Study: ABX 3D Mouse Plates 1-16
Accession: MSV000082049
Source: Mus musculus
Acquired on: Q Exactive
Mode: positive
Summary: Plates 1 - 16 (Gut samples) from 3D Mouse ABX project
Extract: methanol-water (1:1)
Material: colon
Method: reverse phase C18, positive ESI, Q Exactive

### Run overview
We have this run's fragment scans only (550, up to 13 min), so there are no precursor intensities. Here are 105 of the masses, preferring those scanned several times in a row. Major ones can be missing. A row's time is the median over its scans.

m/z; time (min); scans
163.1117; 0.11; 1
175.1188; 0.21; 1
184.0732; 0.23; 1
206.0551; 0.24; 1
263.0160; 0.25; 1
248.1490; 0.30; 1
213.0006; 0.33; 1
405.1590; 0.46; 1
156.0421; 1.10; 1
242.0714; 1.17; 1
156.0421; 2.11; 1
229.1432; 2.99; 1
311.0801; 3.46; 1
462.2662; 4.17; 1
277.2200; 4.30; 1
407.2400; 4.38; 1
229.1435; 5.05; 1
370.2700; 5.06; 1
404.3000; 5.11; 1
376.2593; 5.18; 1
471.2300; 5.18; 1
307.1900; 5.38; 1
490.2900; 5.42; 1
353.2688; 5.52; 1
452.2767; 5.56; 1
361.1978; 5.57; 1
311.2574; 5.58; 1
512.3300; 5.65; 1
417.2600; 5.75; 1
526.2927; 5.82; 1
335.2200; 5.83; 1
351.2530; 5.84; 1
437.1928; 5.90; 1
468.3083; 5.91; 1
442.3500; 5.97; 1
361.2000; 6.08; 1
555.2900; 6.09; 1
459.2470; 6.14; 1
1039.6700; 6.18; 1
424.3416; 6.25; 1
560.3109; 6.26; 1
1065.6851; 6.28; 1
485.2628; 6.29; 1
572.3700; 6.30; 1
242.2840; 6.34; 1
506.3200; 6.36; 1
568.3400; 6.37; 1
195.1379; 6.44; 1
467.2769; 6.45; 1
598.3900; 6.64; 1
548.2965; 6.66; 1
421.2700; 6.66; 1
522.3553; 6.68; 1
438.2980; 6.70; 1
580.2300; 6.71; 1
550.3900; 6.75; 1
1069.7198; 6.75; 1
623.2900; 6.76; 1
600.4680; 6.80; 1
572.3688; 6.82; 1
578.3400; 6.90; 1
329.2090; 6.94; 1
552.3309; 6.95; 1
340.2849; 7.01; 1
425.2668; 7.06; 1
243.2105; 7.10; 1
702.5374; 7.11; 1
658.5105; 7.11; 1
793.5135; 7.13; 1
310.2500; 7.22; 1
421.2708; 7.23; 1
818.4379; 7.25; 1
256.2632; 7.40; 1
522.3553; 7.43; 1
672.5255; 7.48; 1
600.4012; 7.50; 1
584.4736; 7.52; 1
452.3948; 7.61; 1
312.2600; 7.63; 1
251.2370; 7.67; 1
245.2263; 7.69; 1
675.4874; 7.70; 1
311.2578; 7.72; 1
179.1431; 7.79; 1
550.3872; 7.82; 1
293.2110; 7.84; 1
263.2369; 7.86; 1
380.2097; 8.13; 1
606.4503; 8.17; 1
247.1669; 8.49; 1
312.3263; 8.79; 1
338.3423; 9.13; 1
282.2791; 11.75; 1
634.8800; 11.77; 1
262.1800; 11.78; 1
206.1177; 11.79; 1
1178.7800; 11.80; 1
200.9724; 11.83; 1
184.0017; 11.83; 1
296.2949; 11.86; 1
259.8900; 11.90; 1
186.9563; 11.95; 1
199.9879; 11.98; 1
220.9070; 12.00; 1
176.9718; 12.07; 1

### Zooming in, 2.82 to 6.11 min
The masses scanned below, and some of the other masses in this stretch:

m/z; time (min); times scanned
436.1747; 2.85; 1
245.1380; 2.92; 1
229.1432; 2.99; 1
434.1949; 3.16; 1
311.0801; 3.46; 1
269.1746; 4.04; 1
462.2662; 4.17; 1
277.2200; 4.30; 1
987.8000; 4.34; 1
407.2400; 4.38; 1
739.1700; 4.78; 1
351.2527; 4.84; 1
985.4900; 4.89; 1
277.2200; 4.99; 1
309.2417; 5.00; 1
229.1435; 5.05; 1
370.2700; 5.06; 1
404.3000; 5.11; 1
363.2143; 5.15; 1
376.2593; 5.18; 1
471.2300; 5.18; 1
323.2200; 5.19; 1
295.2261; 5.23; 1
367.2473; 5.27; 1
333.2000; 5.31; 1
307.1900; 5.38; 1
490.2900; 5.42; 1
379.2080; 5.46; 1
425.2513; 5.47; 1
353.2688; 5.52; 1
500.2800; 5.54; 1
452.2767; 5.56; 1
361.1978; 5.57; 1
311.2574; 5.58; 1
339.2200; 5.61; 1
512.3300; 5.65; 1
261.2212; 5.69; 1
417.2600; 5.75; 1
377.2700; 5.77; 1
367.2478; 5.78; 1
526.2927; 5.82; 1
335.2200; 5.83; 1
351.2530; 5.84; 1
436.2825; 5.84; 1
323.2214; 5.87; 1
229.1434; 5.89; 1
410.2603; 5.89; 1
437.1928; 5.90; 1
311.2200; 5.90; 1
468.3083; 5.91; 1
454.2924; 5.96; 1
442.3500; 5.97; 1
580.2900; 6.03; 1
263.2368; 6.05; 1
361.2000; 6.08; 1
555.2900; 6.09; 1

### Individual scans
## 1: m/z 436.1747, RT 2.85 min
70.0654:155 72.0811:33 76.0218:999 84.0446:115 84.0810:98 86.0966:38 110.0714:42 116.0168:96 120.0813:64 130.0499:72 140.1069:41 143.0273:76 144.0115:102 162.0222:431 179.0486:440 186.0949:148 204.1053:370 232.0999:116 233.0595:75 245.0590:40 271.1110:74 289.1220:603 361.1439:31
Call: Ion C17H30N3O8S+, likely [M+H]+ of C17H29N3O8S; structure open. Confidence 0.95. Likely class: Carboxylic acids and derivatives.
Peaks:
  70.0654 = C4H8N+
  76.0218 = C2H6NS+
  84.0446 = C4H6NO+
  84.0810 = C5H10N+
  110.0714 = C5H8N3+
  116.0168 = C4H6NOS+
  120.0813 = C8H10N+
  130.0499 = C5H8NO3+
  140.1069 = C8H14NO+
  143.0273 = C5H7N2OS+
  144.0115 = C5H6NO2S+
  162.0222 = C5H8NO3S+
  186.0949 = C9H16NOS+
  204.1053 = C9H18NO2S+
  232.0999 = C10H18NO3S+
  245.0590 = C9H13N2O4S+
  271.1110 = C12H19N2O3S+
  289.1220 = C12H21N2O4S+

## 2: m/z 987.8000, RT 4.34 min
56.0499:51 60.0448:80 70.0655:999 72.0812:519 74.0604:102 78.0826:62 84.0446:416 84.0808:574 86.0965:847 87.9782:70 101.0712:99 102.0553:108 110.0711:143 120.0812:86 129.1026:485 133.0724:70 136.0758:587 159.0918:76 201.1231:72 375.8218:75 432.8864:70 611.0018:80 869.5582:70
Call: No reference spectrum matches. Formula: undetermined. Fragments with one fitting formula: 159.0918 C10H11N2+, 136.0758 C8H10NO+, 129.1026 C6H13N2O+, 120.0812 C8H10N+, 110.0711 C5H8N3+, 102.0553 C4H8NO2+, 101.0712 C4H9N2O+, 86.0965 C5H12N+, 84.0808 C5H10N+, 84.0446 C4H6NO+, 74.0604 C3H8NO+, 72.0812 C4H10N+, 70.0655 C4H8N+, 60.0448 C2H6NO+, 56.0499 C3H6N+. Commonly read as 136.0758 (tyrosine immonium), 86.0965 (leucine or isoleucine immonium), 84.0808 (lysine or pipecolate immonium), though other structures fit.

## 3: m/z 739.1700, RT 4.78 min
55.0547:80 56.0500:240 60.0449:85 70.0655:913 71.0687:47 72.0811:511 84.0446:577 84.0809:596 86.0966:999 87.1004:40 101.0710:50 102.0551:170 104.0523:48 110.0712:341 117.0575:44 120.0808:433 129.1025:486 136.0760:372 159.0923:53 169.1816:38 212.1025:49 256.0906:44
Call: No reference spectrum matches. Formula: undetermined. Fragments with one fitting formula: 159.0923 C10H11N2+, 136.0760 C8H10NO+, 129.1025 C6H13N2O+, 120.0808 C8H10N+, 110.0712 C5H8N3+, 102.0551 C4H8NO2+, 86.0966 C5H12N+, 84.0809 C5H10N+, 84.0446 C4H6NO+, 72.0811 C4H10N+, 70.0655 C4H8N+, 60.0449 C2H6NO+, 56.0500 C3H6N+, 55.0547 C4H7+. Commonly read as 136.0760 (tyrosine immonium), 120.0808 (phenylalanine immonium), 110.0712 (histidine immonium), though other structures fit.

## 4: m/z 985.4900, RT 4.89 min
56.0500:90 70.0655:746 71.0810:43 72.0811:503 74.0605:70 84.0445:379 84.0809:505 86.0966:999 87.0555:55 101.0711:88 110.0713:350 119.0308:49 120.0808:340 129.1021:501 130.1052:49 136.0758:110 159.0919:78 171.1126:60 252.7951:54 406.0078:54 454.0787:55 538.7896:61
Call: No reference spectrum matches. Formula: undetermined. Fragments with one fitting formula: 159.0919 C10H11N2+, 136.0758 C8H10NO+, 129.1021 C6H13N2O+, 120.0808 C8H10N+, 110.0713 C5H8N3+, 101.0711 C4H9N2O+, 87.0555 C3H7N2O+, 86.0966 C5H12N+, 84.0809 C5H10N+, 84.0445 C4H6NO+, 74.0605 C3H8NO+, 72.0811 C4H10N+, 70.0655 C4H8N+, 56.0500 C3H6N+. Commonly read as 120.0808 (phenylalanine immonium), 110.0713 (histidine immonium), 86.0966 (leucine or isoleucine immonium), though other structures fit.

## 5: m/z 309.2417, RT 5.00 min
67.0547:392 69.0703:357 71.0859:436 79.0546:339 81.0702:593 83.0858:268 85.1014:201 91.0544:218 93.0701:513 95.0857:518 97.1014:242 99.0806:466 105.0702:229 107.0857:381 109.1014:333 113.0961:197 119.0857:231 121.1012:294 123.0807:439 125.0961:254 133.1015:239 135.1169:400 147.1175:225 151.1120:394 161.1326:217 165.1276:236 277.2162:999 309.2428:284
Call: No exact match. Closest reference: FA 18:3;O ([M+H]+ 295.2268), shifted by +14.0157 (+CH2). That gives C19H32O3 ([M+H]+). Reads as one more CH2 (methylated form or homolog). The scaffold is a hypothesis.
Peaks:
  67.0547 = C5H7+
  69.0703 = C5H9+
  71.0859 = C5H11+
  79.0546 = C6H7+
  81.0702 = C6H9+
  83.0858 = C6H11+
  85.1014 = C6H13+
  91.0544 = C7H7+
  93.0701 = C7H9+
  95.0857 = C7H11+
  97.1014 = C7H13+
  99.0806 = C6H11O+
  105.0702 = C8H9+
  107.0857 = C8H11+
  109.1014 = C8H13+
  113.0961 = C7H13O+
  119.0857 = C9H11+
  121.1012 = C9H13+
  123.0807 = C8H11O+
  125.0961 = C8H13O+
  133.1015 = C10H13+
  135.1169 = C10H15+
  147.1175 = C11H15+
  151.1120 = C10H15O+
  161.1326 = C12H17+
  165.1276 = C11H17O+
  277.2162 = C18H29O2+ (loss of CH4O)
  309.2428 = C19H33O3+ precursor

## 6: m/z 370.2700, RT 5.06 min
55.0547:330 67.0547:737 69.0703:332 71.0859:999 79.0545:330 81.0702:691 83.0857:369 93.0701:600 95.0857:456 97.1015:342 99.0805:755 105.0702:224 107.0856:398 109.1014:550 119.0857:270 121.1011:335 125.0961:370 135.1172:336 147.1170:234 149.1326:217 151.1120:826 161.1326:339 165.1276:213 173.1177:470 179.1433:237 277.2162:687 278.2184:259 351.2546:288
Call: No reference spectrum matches. Formula: undetermined. Fragments with one fitting formula: 173.1177 C9H17O3+, 165.1276 C11H17O+, 161.1326 C12H17+, 151.1120 C10H15O+, 149.1326 C11H17+, 147.1170 C11H15+, 135.1172 C10H15+, 125.0961 C8H13O+, 121.1011 C9H13+, 119.0857 C9H11+, 109.1014 C8H13+, 107.0856 C8H11+, 105.0702 C8H9+, 99.0805 C6H11O+, 97.1015 C7H13+, 95.0857 C7H11+, 93.0701 C7H9+, 83.0857 C6H11+, 81.0702 C6H9+, 79.0545 C6H7+, 71.0859 C5H11+, 69.0703 C5H9+, 67.0547 C5H7+, 55.0547 C4H7+.

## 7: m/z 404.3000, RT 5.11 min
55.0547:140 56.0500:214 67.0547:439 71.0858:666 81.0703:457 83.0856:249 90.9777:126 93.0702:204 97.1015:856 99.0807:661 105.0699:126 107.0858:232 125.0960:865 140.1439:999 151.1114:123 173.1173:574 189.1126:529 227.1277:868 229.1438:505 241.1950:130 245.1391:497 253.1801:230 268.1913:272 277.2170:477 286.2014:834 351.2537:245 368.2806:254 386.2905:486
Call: Tentative composition C21H42NO6+. Confidence 0.75.
Peaks:
  55.0547 = C4H7+
  56.0500 = C3H6N+
  67.0547 = C5H7+
  71.0858 = C5H11+
  81.0703 = C6H9+
  83.0856 = C6H11+
  93.0702 = C7H9+
  97.1015 = C7H13+
  99.0807 = C6H11O+
  105.0699 = C8H9+
  107.0858 = C8H11+
  125.0960 = C8H13O+
  140.1439 = C9H18N+
  151.1114 = C10H15O+
  173.1173 = C9H17O3+
  189.1126 = C9H17O4+
  229.1438 = C12H21O4+
  241.1950 = C18H25+
  245.1391 = C12H21O5+
  277.2170 = C18H29O2+
  286.2014 = C15H28NO4+
  351.2537 = C21H35O4+ (loss of 2 H2O + NH3)
  368.2806 = C21H38NO4+ (loss of 2 H2O)
  386.2905 = C21H40NO5+ (loss of H2O)

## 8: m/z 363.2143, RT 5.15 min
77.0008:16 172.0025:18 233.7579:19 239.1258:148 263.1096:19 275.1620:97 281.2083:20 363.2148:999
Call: Tentative composition C19H32NaO5+. Confidence 0.50.
Peaks:
  77.0008 = C3H2NaO+
  239.1258 = C11H20NaO4+
  275.1620 = C15H24NaO3+ (loss of C4H8O2)
  281.2083 = C15H30NaO3+ (loss of C4H2O2)
  363.2148 = C19H32NaO5+ precursor

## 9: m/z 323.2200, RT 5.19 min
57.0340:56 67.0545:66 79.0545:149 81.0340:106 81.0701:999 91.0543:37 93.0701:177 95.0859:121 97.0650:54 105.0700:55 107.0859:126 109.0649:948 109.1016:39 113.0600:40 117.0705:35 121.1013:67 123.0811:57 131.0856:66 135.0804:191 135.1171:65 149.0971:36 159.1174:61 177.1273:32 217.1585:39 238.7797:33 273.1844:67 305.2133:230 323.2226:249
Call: Composition C19H31O4+; not identified further. Confidence 0.99.
Ranked candidates for C19H30O4 [M+H]+:
  CCC1=C(C=CC(O)CCCCCCCC(=O)OC)CCC1=O: 6%
  CCC1C=CC(=O)C1C=CC(O)CCCCCCCC(=O)OC: 4%
  none of these: 90%
Peaks:
  57.0340 = C3H5O+
  67.0545 = C5H7+
  79.0545 = C6H7+
  81.0340 = C5H5O+
  81.0701 = C6H9+
  93.0701 = C7H9+
  95.0859 = C7H11+
  97.0650 = C6H9O+
  105.0700 = C8H9+
  107.0859 = C8H11+
  109.0649 = C7H9O+
  113.0600 = C6H9O2+
  121.1013 = C9H13+
  123.0811 = C8H11O+
  131.0856 = C10H11+
  135.0804 = C9H11O+
  135.1171 = C10H15+
  159.1174 = C12H15+
  273.1844 = C18H25O2+
  323.2226 = C19H31O4+ precursor

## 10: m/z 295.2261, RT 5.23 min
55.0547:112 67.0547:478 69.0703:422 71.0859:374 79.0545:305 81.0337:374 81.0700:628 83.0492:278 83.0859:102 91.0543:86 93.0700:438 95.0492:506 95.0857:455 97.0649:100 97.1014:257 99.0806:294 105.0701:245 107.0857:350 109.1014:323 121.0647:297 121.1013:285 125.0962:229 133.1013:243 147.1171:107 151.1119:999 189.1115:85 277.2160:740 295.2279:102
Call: Ion C18H31O3+, likely [M+H]+ of C18H30O3; structure open. Confidence 0.96. Likely class: Fatty Acyls.
Peaks:
  55.0547 = C4H7+
  67.0547 = C5H7+
  69.0703 = C5H9+
  71.0859 = C5H11+
  79.0545 = C6H7+
  81.0337 = C5H5O+
  81.0700 = C6H9+
  83.0492 = C5H7O+
  83.0859 = C6H11+
  91.0543 = C7H7+
  93.0700 = C7H9+
  95.0492 = C6H7O+
  95.0857 = C7H11+
  97.0649 = C6H9O+
  97.1014 = C7H13+
  99.0806 = C6H11O+
  105.0701 = C8H9+
  107.0857 = C8H11+
  109.1014 = C8H13+
  121.0647 = C8H9O+
  121.1013 = C9H13+
  125.0962 = C8H13O+
  133.1013 = C10H13+
  147.1171 = C11H15+
  151.1119 = C10H15O+
  277.2160 = C18H29O2+ (loss of H2O)
  295.2279 = C18H31O3+ precursor

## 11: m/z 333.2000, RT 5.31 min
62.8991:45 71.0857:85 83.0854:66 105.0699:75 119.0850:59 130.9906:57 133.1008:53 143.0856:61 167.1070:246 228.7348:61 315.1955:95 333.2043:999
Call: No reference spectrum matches. Formula: undetermined. Fragments with one fitting formula: 143.0856 C11H11+, 133.1008 C10H13+, 105.0699 C8H9+, 83.0854 C6H11+, 71.0857 C5H11+.

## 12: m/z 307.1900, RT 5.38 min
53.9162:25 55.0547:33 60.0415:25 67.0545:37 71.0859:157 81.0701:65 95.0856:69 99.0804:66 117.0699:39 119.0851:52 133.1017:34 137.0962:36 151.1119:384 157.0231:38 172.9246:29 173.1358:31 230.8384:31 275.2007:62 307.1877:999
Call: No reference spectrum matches. Formula candidates: C18H27O4+, score 0.71. Under C18H27O4+: fragments: 151.1119 C10H15O+, 137.0962 C9H13O+, 133.1017 C10H13+, 119.0851 C9H11+, 117.0699 C9H9+, 99.0804 C6H11O+, 95.0856 C7H11+, 81.0701 C6H9+, 71.0859 C5H11+, 67.0545 C5H7+, 55.0547 C4H7+.

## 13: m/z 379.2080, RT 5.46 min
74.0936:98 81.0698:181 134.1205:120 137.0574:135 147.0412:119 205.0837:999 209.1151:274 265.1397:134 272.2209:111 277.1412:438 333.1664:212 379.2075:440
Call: Ion C19H32NaO6+, likely [M+Na]+ of C19H32O6; structure open. Confidence 0.92.
Peaks:
  81.0698 = C6H9+
  137.0574 = C6H10NaO2+
  147.0412 = C7H8NaO2+
  205.0837 = C10H14NaO3+
  209.1151 = C10H18NaO3+
  277.1412 = C14H22NaO4+
  333.1664 = C17H26NaO5+ (loss of C2H6O)
  379.2075 = C19H32NaO6+ precursor

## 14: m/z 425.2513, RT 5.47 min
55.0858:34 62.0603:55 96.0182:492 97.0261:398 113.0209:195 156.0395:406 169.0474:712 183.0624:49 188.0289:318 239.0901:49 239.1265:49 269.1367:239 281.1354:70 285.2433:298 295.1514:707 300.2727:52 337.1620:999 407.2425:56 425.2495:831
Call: Ion C21H38NaO7+, likely [M+Na]+ of C21H38O7; structure open. Confidence 0.95.
Peaks:
  97.0261 = C3H6NaO2+
  113.0209 = C3H6NaO3+
  169.0474 = C6H10NaO4+
  183.0624 = C7H12NaO4+
  239.0901 = C10H16NaO5+
  239.1265 = C11H20NaO4+
  269.1367 = C12H22NaO5+
  281.1354 = C13H22NaO5+
  285.2433 = C17H33O3+
  295.1514 = C14H24NaO5+
  337.1620 = C16H26NaO6+ (loss of C5H12O)
  425.2495 = C21H38NaO7+ precursor

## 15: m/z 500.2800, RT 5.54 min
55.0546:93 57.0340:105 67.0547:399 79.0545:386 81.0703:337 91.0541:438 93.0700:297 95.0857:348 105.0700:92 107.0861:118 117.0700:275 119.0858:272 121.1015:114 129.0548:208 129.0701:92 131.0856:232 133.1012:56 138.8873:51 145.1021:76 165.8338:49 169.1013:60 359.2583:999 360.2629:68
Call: Composition C25H43NO7P+; not identified further. Confidence 1.00.
Peaks:
  55.0546 = C4H7+
  57.0340 = C3H5O+
  67.0547 = C5H7+
  79.0545 = C6H7+
  81.0703 = C6H9+
  91.0541 = C7H7+
  93.0700 = C7H9+
  95.0857 = C7H11+
  105.0700 = C8H9+
  107.0861 = C8H11+
  117.0700 = C9H9+
  119.0858 = C9H11+
  121.1015 = C9H13+
  129.0548 = C6H9O3+
  129.0701 = C10H9+
  131.0856 = C10H11+
  133.1012 = C10H13+
  145.1021 = C11H13+
  169.1013 = C13H13+
  359.2583 = C23H35O3+

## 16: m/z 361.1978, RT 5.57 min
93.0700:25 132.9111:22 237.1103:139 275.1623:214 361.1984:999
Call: Ion C19H30NaO5+, likely [M+Na]+ of C19H30O5; structure open. Confidence 0.96.
Peaks:
  93.0700 = C7H9+
  237.1103 = C11H18NaO4+
  275.1623 = C15H24NaO3+ (loss of C4H6O2)
  361.1984 = C19H30NaO5+ precursor

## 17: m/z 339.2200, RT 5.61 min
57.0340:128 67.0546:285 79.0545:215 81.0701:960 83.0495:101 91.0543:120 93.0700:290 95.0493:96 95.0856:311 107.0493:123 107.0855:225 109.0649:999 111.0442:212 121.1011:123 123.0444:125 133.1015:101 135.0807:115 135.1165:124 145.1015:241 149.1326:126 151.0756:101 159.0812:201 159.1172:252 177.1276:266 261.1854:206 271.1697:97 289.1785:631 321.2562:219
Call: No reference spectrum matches. Formula: undetermined. Fragments with one fitting formula: 159.1172 C12H15+, 149.1326 C11H17+, 145.1015 C11H13+, 135.1165 C10H15+, 135.0807 C9H11O+, 133.1015 C10H13+, 123.0444 C7H7O2+, 121.1011 C9H13+, 111.0442 C6H7O2+, 109.0649 C7H9O+, 107.0855 C8H11+, 107.0493 C7H7O+, 95.0856 C7H11+, 95.0493 C6H7O+, 93.0700 C7H9+, 91.0543 C7H7+, 83.0495 C5H7O+, 81.0701 C6H9+, 79.0545 C6H7+, 67.0546 C5H7+, 57.0340 C3H5O+.

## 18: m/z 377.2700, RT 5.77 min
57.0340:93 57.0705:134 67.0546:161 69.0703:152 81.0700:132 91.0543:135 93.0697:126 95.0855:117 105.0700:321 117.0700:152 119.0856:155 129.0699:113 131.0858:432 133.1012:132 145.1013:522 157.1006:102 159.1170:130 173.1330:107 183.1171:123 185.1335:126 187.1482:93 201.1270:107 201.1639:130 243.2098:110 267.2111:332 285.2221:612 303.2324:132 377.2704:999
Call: Composition C23H37O4+; not identified further. Confidence 0.99.
Peaks:
  57.0340 = C3H5O+
  57.0705 = C4H9+
  67.0546 = C5H7+
  69.0703 = C5H9+
  81.0700 = C6H9+
  91.0543 = C7H7+
  93.0697 = C7H9+
  95.0855 = C7H11+
  105.0700 = C8H9+
  117.0700 = C9H9+
  119.0856 = C9H11+
  129.0699 = C10H9+
  131.0858 = C10H11+
  133.1012 = C10H13+
  145.1013 = C11H13+
  157.1006 = C12H13+
  159.1170 = C12H15+
  173.1330 = C13H17+
  183.1171 = C14H15+
  185.1335 = C14H17+
  187.1482 = C14H19+
  201.1270 = C14H17O+
  201.1639 = C15H21+
  267.2111 = C20H27+
  285.2221 = C20H29O+ (loss of C3H8O3)
  303.2324 = C20H31O2+ (loss of C3H6O2)
  377.2704 = C23H37O4+ precursor

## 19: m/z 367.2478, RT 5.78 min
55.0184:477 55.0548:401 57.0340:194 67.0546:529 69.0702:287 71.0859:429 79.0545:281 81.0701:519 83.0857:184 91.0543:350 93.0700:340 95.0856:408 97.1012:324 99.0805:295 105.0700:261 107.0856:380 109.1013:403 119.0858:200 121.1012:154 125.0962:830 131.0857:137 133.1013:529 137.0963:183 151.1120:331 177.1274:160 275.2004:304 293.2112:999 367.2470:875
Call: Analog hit: FA 18:2;O3 | [M+H-H2O]+ | delta +56.0262 | +C3H4O. That gives C21H35O5+. Treat the relationship as a lead only.
Peaks:
  55.0548 = C4H7+
  67.0546 = C5H7+
  69.0702 = C5H9+
  79.0545 = C6H7+
  81.0701 = C6H9+
  83.0857 = C6H11+
  91.0543 = C7H7+
  93.0700 = C7H9+
  95.0856 = C7H11+
  97.1012 = C7H13+
  105.0700 = C8H9+
  107.0856 = C8H11+
  109.1013 = C8H13+
  119.0858 = C9H11+
  121.1012 = C9H13+
  125.0962 = C8H13O+
  131.0857 = C10H11+
  133.1013 = C10H13+
  137.0963 = C9H13O+
  151.1120 = C10H15O+
  177.1274 = C12H17O+
  275.2004 = C18H27O2+ (loss of C3H8O3)
  293.2112 = C18H29O3+ (loss of C3H6O2)
  367.2470 = C21H35O5+ precursor

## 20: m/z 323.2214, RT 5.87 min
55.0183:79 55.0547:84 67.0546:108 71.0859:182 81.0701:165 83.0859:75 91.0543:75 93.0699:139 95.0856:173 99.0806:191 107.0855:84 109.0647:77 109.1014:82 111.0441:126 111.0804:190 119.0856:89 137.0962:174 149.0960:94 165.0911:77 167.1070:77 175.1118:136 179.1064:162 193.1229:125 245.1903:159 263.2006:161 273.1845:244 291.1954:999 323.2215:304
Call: Composition C19H31O4+; not identified further. Confidence 1.00. Likely class: Fatty Acyls.
Peaks:
  55.0183 = C3H3O+
  55.0547 = C4H7+
  67.0546 = C5H7+
  71.0859 = C5H11+
  81.0701 = C6H9+
  83.0859 = C6H11+
  91.0543 = C7H7+
  93.0699 = C7H9+
  95.0856 = C7H11+
  99.0806 = C6H11O+
  107.0855 = C8H11+
  109.0647 = C7H9O+
  109.1014 = C8H13+
  111.0441 = C6H7O2+
  111.0804 = C7H11O+
  119.0856 = C9H11+
  137.0962 = C9H13O+
  149.0960 = C10H13O+
  165.0911 = C10H13O2+
  167.1070 = C10H15O2+
  175.1118 = C12H15O+
  179.1064 = C11H15O2+
  193.1229 = C12H17O2+
  245.1903 = C17H25O+ (loss of C2H6O3)
  263.2006 = C17H27O2+ (loss of C2H4O2)
  273.1845 = C18H25O2+
  291.1954 = C18H27O3+ (loss of CH4O)
  323.2215 = C19H31O4+ precursor

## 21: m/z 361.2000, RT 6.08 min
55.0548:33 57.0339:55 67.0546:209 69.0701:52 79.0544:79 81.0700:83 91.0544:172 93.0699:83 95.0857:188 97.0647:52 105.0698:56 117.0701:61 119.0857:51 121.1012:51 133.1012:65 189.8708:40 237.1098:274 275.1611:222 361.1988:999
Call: Tentative composition C19H30NaO5+. Another ion of the same compound would help confirm this. Confidence 0.52.
Peaks:
  55.0548 = C4H7+
  57.0339 = C3H5O+
  67.0546 = C5H7+
  69.0701 = C5H9+
  79.0544 = C6H7+
  81.0700 = C6H9+
  91.0544 = C7H7+
  93.0699 = C7H9+
  95.0857 = C7H11+
  97.0647 = C6H9O+
  105.0698 = C8H9+
  117.0701 = C9H9+
  119.0857 = C9H11+
  121.1012 = C9H13+
  133.1012 = C10H13+
  237.1098 = C11H18NaO4+
  275.1611 = C15H24NaO3+ (loss of C4H6O2)
  361.1988 = C19H30NaO5+ precursor

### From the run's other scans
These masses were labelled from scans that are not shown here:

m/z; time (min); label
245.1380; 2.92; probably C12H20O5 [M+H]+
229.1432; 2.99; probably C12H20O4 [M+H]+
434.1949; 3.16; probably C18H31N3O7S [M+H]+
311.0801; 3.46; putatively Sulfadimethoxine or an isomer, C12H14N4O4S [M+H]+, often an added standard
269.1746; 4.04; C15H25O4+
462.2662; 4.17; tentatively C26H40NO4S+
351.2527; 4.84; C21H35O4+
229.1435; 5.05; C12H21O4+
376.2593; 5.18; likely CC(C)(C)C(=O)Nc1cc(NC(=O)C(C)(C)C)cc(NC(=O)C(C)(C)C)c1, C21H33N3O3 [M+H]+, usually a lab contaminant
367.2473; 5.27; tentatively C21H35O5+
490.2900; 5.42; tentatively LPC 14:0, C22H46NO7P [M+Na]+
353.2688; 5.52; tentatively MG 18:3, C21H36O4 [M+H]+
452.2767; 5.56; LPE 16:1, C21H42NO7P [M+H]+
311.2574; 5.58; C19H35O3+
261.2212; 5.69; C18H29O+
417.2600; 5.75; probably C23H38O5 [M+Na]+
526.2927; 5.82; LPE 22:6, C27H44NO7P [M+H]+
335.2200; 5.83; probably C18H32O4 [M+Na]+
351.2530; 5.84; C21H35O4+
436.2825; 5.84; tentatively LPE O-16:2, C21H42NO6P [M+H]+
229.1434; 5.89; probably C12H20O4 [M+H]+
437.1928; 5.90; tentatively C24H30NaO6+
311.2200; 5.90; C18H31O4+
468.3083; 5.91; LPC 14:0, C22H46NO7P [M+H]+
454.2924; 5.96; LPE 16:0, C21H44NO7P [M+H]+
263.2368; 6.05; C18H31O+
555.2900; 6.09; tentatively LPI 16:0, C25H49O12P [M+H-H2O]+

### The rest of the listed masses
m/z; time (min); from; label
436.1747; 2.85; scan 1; probably C17H29N3O8S [M+H]+
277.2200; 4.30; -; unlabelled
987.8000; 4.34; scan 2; unlabelled
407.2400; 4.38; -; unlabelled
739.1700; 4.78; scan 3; unlabelled
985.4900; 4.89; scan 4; unlabelled
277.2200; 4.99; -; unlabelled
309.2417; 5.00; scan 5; probably C19H32O3 [M+H]+
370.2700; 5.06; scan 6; unlabelled
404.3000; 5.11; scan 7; tentatively C21H42NO6+
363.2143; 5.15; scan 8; tentatively C19H32NaO5+
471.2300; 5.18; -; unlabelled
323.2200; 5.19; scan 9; C19H31O4+
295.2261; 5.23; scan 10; probably C18H30O3 [M+H]+
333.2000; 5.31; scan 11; unlabelled
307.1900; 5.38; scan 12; unlabelled
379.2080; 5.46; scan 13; probably C19H32O6 [M+Na]+
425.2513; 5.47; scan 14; probably C21H38O7 [M+Na]+
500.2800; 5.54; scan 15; C25H43NO7P+
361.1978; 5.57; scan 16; probably C19H30O5 [M+Na]+
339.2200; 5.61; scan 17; unlabelled
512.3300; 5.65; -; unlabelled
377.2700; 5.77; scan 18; C23H37O4+
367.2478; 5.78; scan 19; C21H35O5+
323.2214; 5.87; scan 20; C19H31O4+
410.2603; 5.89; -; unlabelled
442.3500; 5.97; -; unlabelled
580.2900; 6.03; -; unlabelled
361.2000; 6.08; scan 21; tentatively C19H30NaO5+